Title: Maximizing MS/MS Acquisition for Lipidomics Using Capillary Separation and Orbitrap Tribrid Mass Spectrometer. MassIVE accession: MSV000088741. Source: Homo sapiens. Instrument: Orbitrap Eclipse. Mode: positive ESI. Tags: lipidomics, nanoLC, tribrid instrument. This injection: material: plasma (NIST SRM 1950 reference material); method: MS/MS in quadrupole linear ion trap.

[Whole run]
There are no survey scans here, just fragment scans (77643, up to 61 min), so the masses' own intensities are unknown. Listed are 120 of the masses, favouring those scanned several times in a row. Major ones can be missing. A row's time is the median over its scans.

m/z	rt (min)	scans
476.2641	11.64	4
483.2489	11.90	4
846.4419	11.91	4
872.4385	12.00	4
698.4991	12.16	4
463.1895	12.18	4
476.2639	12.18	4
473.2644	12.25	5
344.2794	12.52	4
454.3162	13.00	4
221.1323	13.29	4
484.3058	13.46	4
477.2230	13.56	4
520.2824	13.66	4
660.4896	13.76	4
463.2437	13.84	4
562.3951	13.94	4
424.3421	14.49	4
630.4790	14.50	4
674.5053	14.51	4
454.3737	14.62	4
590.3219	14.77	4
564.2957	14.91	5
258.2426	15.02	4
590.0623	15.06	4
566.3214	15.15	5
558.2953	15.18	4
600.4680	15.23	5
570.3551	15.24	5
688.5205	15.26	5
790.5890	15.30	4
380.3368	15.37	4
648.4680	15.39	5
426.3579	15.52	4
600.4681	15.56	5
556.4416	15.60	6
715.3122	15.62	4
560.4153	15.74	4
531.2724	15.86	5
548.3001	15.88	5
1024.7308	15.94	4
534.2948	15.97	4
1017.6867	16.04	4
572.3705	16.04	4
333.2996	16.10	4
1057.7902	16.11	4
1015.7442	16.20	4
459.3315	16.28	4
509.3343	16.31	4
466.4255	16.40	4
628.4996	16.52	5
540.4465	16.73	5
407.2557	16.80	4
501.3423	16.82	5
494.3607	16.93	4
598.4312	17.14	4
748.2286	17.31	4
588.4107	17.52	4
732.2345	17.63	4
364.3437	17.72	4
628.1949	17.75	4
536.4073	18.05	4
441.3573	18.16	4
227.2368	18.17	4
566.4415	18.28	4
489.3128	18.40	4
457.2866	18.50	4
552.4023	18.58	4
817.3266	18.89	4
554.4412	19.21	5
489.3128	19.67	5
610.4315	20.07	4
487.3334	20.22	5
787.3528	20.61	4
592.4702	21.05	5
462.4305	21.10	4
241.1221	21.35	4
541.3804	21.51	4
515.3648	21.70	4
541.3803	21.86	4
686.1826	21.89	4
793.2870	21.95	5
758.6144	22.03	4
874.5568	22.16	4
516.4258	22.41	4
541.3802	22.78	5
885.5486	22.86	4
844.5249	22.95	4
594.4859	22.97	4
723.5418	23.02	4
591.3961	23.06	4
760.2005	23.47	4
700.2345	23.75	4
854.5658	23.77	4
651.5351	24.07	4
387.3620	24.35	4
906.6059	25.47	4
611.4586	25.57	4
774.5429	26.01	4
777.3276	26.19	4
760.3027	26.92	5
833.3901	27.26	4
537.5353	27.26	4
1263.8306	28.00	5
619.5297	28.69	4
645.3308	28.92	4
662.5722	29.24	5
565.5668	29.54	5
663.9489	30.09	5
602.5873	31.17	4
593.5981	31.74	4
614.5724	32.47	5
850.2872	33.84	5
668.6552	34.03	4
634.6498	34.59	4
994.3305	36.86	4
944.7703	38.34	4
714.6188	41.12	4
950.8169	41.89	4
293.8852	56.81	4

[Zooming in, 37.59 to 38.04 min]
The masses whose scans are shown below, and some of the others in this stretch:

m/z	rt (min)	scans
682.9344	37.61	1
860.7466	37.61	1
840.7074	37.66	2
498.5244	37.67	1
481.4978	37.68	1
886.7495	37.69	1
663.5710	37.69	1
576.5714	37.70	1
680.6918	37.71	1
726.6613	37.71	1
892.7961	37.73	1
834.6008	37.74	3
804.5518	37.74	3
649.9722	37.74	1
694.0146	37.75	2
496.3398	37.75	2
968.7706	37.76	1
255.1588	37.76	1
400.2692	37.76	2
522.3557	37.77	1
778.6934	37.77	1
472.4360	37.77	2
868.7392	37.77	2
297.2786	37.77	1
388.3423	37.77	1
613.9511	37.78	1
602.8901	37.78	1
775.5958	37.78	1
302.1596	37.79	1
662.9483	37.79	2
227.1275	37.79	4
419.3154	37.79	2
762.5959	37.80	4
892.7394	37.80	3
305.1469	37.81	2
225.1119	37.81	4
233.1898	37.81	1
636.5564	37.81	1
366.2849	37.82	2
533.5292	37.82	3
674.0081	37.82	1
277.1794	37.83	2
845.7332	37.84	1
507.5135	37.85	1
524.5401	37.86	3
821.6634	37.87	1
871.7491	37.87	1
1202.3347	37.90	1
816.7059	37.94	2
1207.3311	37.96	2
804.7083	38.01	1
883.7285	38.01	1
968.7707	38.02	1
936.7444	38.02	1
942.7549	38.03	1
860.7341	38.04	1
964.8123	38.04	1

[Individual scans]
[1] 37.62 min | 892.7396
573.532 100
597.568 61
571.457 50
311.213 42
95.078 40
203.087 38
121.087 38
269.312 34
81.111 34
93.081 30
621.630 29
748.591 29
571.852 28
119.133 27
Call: The ion is C57H98NO6+.

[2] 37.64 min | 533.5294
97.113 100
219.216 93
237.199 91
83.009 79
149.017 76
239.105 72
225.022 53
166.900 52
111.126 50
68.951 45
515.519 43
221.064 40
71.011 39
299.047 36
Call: Best ion formula, uncertain: C36H69O2+. Much of the strong signal is not assigned to this ion.

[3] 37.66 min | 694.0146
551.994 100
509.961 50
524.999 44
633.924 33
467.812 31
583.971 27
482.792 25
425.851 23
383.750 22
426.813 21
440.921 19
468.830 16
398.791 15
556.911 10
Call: Likely inorganic or metal-containing ion.

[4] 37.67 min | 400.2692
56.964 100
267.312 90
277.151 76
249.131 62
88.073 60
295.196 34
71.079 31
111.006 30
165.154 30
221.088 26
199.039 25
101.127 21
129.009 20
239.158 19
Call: No confident match or formula.

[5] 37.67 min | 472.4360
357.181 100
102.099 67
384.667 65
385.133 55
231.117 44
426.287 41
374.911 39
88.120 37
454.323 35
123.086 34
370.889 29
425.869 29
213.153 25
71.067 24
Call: Best ion formula, uncertain: C28H58NO4+. This scan alone may not settle the call. Much of the strong signal is not assigned to this ion.

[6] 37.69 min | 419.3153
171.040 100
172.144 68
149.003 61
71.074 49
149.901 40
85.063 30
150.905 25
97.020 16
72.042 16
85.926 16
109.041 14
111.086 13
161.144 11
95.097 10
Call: Unknown.

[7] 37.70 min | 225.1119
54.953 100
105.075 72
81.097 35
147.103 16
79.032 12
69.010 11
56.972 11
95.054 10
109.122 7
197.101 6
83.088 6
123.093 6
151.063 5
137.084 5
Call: The ion is C12H17O4+. This scan alone may not settle the call.

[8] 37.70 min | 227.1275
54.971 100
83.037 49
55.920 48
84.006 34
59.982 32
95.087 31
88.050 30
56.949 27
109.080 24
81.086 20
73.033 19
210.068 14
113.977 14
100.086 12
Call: The ion is C12H19O4+. This scan alone may not settle the call. Much of the strong signal is not assigned to this ion.

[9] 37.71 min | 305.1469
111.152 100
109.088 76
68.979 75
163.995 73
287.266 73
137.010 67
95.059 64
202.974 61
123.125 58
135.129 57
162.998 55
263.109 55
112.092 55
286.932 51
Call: Best ion formula, uncertain: C14H22N2NaO4+. Another ion of the same compound would help confirm this. Much of the strong signal is not assigned to this ion.

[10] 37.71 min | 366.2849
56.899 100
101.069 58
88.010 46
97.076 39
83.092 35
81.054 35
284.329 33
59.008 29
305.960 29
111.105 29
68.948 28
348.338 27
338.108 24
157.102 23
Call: Not annotated.

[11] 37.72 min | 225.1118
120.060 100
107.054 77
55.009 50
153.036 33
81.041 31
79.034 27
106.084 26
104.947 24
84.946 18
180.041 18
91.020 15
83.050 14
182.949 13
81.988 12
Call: Best ion formula, uncertain: C12H17O4+. This scan alone may not settle the call. Much of the strong signal is not assigned to this ion.

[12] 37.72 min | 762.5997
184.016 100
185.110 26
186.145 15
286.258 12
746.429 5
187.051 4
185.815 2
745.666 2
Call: Likely formula C42H85NO8P ([M]+, ion C42H85NO8P+).
Peaks: 184.016 = C7H7NO3P+ | 187.051 = C8H12O3P+

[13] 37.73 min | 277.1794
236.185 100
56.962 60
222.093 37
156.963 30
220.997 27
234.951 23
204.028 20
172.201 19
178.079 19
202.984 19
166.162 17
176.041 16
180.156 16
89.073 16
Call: No annotation.

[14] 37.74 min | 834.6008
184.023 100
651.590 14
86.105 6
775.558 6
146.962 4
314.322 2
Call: Best ion formula, uncertain: C48H85NO8P+.
Peaks: 184.023 = C7H6NO5+ | 651.590 = C41H79O5+

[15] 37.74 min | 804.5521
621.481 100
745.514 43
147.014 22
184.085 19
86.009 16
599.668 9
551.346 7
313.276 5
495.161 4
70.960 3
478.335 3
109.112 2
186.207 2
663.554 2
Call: Best ion formula, uncertain: C44H80NNaO8P+.

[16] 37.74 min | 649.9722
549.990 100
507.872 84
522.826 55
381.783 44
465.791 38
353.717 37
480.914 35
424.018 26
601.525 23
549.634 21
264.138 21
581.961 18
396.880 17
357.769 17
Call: Likely inorganic or metal-containing ion.

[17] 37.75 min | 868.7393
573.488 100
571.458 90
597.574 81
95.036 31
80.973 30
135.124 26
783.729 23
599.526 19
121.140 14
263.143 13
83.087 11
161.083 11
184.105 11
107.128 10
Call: The ion is C55H98NO6+. Class: Glycerolipids.
Peaks: 161.083 = C10H11NO+• | 263.143 = C19H19O+ | 571.458 = C36H61NO4+• | 573.488 = C37H65O4+ | 599.526 = C39H69NO3+•

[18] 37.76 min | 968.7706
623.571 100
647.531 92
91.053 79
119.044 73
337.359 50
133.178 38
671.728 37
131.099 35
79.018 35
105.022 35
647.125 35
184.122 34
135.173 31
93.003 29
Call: Best ion formula, uncertain: C63H102NO6+. Much of the strong signal is not assigned to this ion.

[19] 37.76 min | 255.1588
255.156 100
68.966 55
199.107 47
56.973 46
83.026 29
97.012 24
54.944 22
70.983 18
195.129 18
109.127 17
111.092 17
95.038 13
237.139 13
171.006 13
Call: Not annotated.

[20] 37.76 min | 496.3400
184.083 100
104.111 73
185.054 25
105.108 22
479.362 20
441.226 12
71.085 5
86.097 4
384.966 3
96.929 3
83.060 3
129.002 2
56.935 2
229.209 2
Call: Best ion formula, uncertain: C24H51NO7P+. Much of the strong signal is not assigned to this ion.

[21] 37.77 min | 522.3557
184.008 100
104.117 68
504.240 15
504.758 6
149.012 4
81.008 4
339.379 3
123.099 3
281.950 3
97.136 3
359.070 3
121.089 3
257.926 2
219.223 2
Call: The ion is C26H53NO7P+. This scan alone may not settle the call.

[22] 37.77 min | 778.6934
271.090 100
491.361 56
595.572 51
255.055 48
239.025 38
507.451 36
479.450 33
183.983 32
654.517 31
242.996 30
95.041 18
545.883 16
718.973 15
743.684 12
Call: Best ion formula, uncertain: C48H92NO6+. This scan alone may not settle the call. Much of the strong signal is not assigned to this ion.

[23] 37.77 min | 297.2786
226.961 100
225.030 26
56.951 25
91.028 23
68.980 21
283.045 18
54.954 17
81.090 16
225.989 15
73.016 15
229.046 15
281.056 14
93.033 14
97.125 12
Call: Not annotated.

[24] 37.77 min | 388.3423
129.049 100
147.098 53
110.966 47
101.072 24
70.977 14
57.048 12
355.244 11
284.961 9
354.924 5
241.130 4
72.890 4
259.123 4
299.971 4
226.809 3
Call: Best ion formula, uncertain: C22H46NO4+. Much of the strong signal is not assigned to this ion.

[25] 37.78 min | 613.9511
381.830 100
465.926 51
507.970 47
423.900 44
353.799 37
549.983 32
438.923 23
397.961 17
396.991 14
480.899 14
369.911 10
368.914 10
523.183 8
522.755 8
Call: Likely inorganic or metal-containing ion.

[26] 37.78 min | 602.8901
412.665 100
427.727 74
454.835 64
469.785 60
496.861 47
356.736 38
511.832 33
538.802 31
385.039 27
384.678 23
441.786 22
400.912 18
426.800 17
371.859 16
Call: Likely inorganic or metal-containing ion.

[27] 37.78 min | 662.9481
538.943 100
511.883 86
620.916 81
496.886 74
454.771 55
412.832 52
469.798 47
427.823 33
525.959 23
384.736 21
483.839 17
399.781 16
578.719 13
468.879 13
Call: Likely inorganic or metal-containing ion.

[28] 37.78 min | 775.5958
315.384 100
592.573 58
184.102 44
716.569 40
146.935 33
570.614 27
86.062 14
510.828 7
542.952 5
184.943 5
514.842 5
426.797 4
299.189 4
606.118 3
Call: Best ion formula, uncertain: C42H84N2O8P+.

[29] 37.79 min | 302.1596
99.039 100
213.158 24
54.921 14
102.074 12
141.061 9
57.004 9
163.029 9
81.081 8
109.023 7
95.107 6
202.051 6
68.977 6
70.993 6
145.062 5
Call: The ion is C14H24NO6+. This scan alone may not settle the call. Much of the strong signal is not assigned to this ion.

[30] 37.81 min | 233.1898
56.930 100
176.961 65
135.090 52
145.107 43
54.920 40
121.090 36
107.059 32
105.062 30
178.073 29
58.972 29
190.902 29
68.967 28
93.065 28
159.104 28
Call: Unassigned.

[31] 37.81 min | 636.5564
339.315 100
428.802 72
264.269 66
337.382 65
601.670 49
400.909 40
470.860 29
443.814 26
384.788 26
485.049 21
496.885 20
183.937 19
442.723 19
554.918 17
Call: Best ion formula, uncertain: C39H74NO5+. Much of the strong signal is not assigned to this ion.

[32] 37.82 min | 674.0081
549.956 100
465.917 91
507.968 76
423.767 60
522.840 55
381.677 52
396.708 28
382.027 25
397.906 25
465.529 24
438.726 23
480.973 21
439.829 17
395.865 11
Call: Likely inorganic or metal-containing ion.

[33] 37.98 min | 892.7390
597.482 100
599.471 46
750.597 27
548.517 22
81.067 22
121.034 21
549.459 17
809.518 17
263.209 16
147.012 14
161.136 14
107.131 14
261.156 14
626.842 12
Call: The ion is C57H98NO6+.

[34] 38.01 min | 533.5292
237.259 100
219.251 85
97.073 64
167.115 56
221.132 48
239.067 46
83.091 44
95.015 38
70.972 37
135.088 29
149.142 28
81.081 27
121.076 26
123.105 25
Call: Best ion formula, uncertain: C36H69O2+. Much of the strong signal is not assigned to this ion.

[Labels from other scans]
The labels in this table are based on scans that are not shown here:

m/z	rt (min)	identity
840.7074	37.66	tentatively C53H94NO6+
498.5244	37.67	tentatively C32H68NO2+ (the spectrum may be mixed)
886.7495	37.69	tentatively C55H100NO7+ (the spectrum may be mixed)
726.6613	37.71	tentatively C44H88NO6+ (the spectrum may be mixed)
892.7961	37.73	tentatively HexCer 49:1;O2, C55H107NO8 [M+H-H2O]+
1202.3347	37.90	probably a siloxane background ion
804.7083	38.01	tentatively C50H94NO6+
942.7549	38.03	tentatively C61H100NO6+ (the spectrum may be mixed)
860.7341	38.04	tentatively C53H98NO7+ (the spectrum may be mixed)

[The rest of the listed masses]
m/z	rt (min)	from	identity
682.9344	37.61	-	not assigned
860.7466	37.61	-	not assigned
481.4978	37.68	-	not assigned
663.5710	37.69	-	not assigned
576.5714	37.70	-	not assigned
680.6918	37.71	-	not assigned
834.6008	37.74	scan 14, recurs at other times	tentatively C48H85NO8P+ (perhaps background, or a peak's tail)
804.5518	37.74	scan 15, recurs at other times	tentatively C44H80NNaO8P+ (perhaps background, or a peak's tail)
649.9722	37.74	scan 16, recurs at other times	probably an inorganic or metal-containing ion (perhaps background, or a peak's tail)
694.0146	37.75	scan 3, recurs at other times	probably an inorganic or metal-containing ion (perhaps background, or a peak's tail)
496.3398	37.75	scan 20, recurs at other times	tentatively C24H51NO7P+ (the spectrum may be mixed) (perhaps background, or a peak's tail)
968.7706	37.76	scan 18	tentatively C63H102NO6+ (the spectrum may be mixed)
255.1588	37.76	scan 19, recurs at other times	not assigned (perhaps background, or a peak's tail)
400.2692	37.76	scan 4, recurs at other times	not assigned (perhaps background, or a peak's tail)
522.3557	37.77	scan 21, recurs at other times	probably C26H53NO7P+ (perhaps background, or a peak's tail)
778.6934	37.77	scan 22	tentatively C48H92NO6+ (the spectrum may be mixed)
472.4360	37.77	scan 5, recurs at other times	tentatively C28H58NO4+ (the spectrum may be mixed) (perhaps background, or a peak's tail)
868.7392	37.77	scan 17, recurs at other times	C55H98NO6+ (perhaps background, or a peak's tail)
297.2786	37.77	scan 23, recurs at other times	not assigned (perhaps background, or a peak's tail)
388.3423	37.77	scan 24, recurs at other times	tentatively C22H46NO4+ (the spectrum may be mixed) (perhaps background, or a peak's tail)
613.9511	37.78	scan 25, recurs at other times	probably an inorganic or metal-containing ion (perhaps background, or a peak's tail)
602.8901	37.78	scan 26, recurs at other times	probably an inorganic or metal-containing ion (perhaps background, or a peak's tail)
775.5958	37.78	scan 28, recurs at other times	tentatively C42H84N2O8P+ (perhaps background, or a peak's tail)
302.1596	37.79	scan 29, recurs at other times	probably C14H24NO6+ (the spectrum may be mixed) (perhaps background, or a peak's tail)
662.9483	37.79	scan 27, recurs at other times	probably an inorganic or metal-containing ion (perhaps background, or a peak's tail)
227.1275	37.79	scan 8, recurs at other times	probably C12H19O4+ (the spectrum may be mixed) (perhaps background, or a peak's tail)
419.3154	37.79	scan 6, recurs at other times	not assigned (perhaps background, or a peak's tail)
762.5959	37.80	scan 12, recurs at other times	probably C42H85NO8P [M]+ (perhaps background, or a peak's tail)
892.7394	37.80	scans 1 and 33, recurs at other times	probably C57H98NO6+ (perhaps background, or a peak's tail)
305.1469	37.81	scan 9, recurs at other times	tentatively C14H22N2NaO4+ (the spectrum may be mixed) (perhaps background, or a peak's tail)
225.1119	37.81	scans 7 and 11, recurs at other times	probably C12H17O4+ (perhaps background, or a peak's tail)
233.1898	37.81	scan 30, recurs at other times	not assigned (perhaps background, or a peak's tail)
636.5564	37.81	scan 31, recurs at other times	tentatively C39H74NO5+ (the spectrum may be mixed) (perhaps background, or a peak's tail)
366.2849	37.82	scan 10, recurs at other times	not assigned (perhaps background, or a peak's tail)
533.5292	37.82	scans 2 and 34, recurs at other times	tentatively C36H69O2+ (the spectrum may be mixed) (perhaps background, or a peak's tail)
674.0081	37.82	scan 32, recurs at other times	probably an inorganic or metal-containing ion (perhaps background, or a peak's tail)
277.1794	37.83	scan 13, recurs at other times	not assigned (perhaps background, or a peak's tail)
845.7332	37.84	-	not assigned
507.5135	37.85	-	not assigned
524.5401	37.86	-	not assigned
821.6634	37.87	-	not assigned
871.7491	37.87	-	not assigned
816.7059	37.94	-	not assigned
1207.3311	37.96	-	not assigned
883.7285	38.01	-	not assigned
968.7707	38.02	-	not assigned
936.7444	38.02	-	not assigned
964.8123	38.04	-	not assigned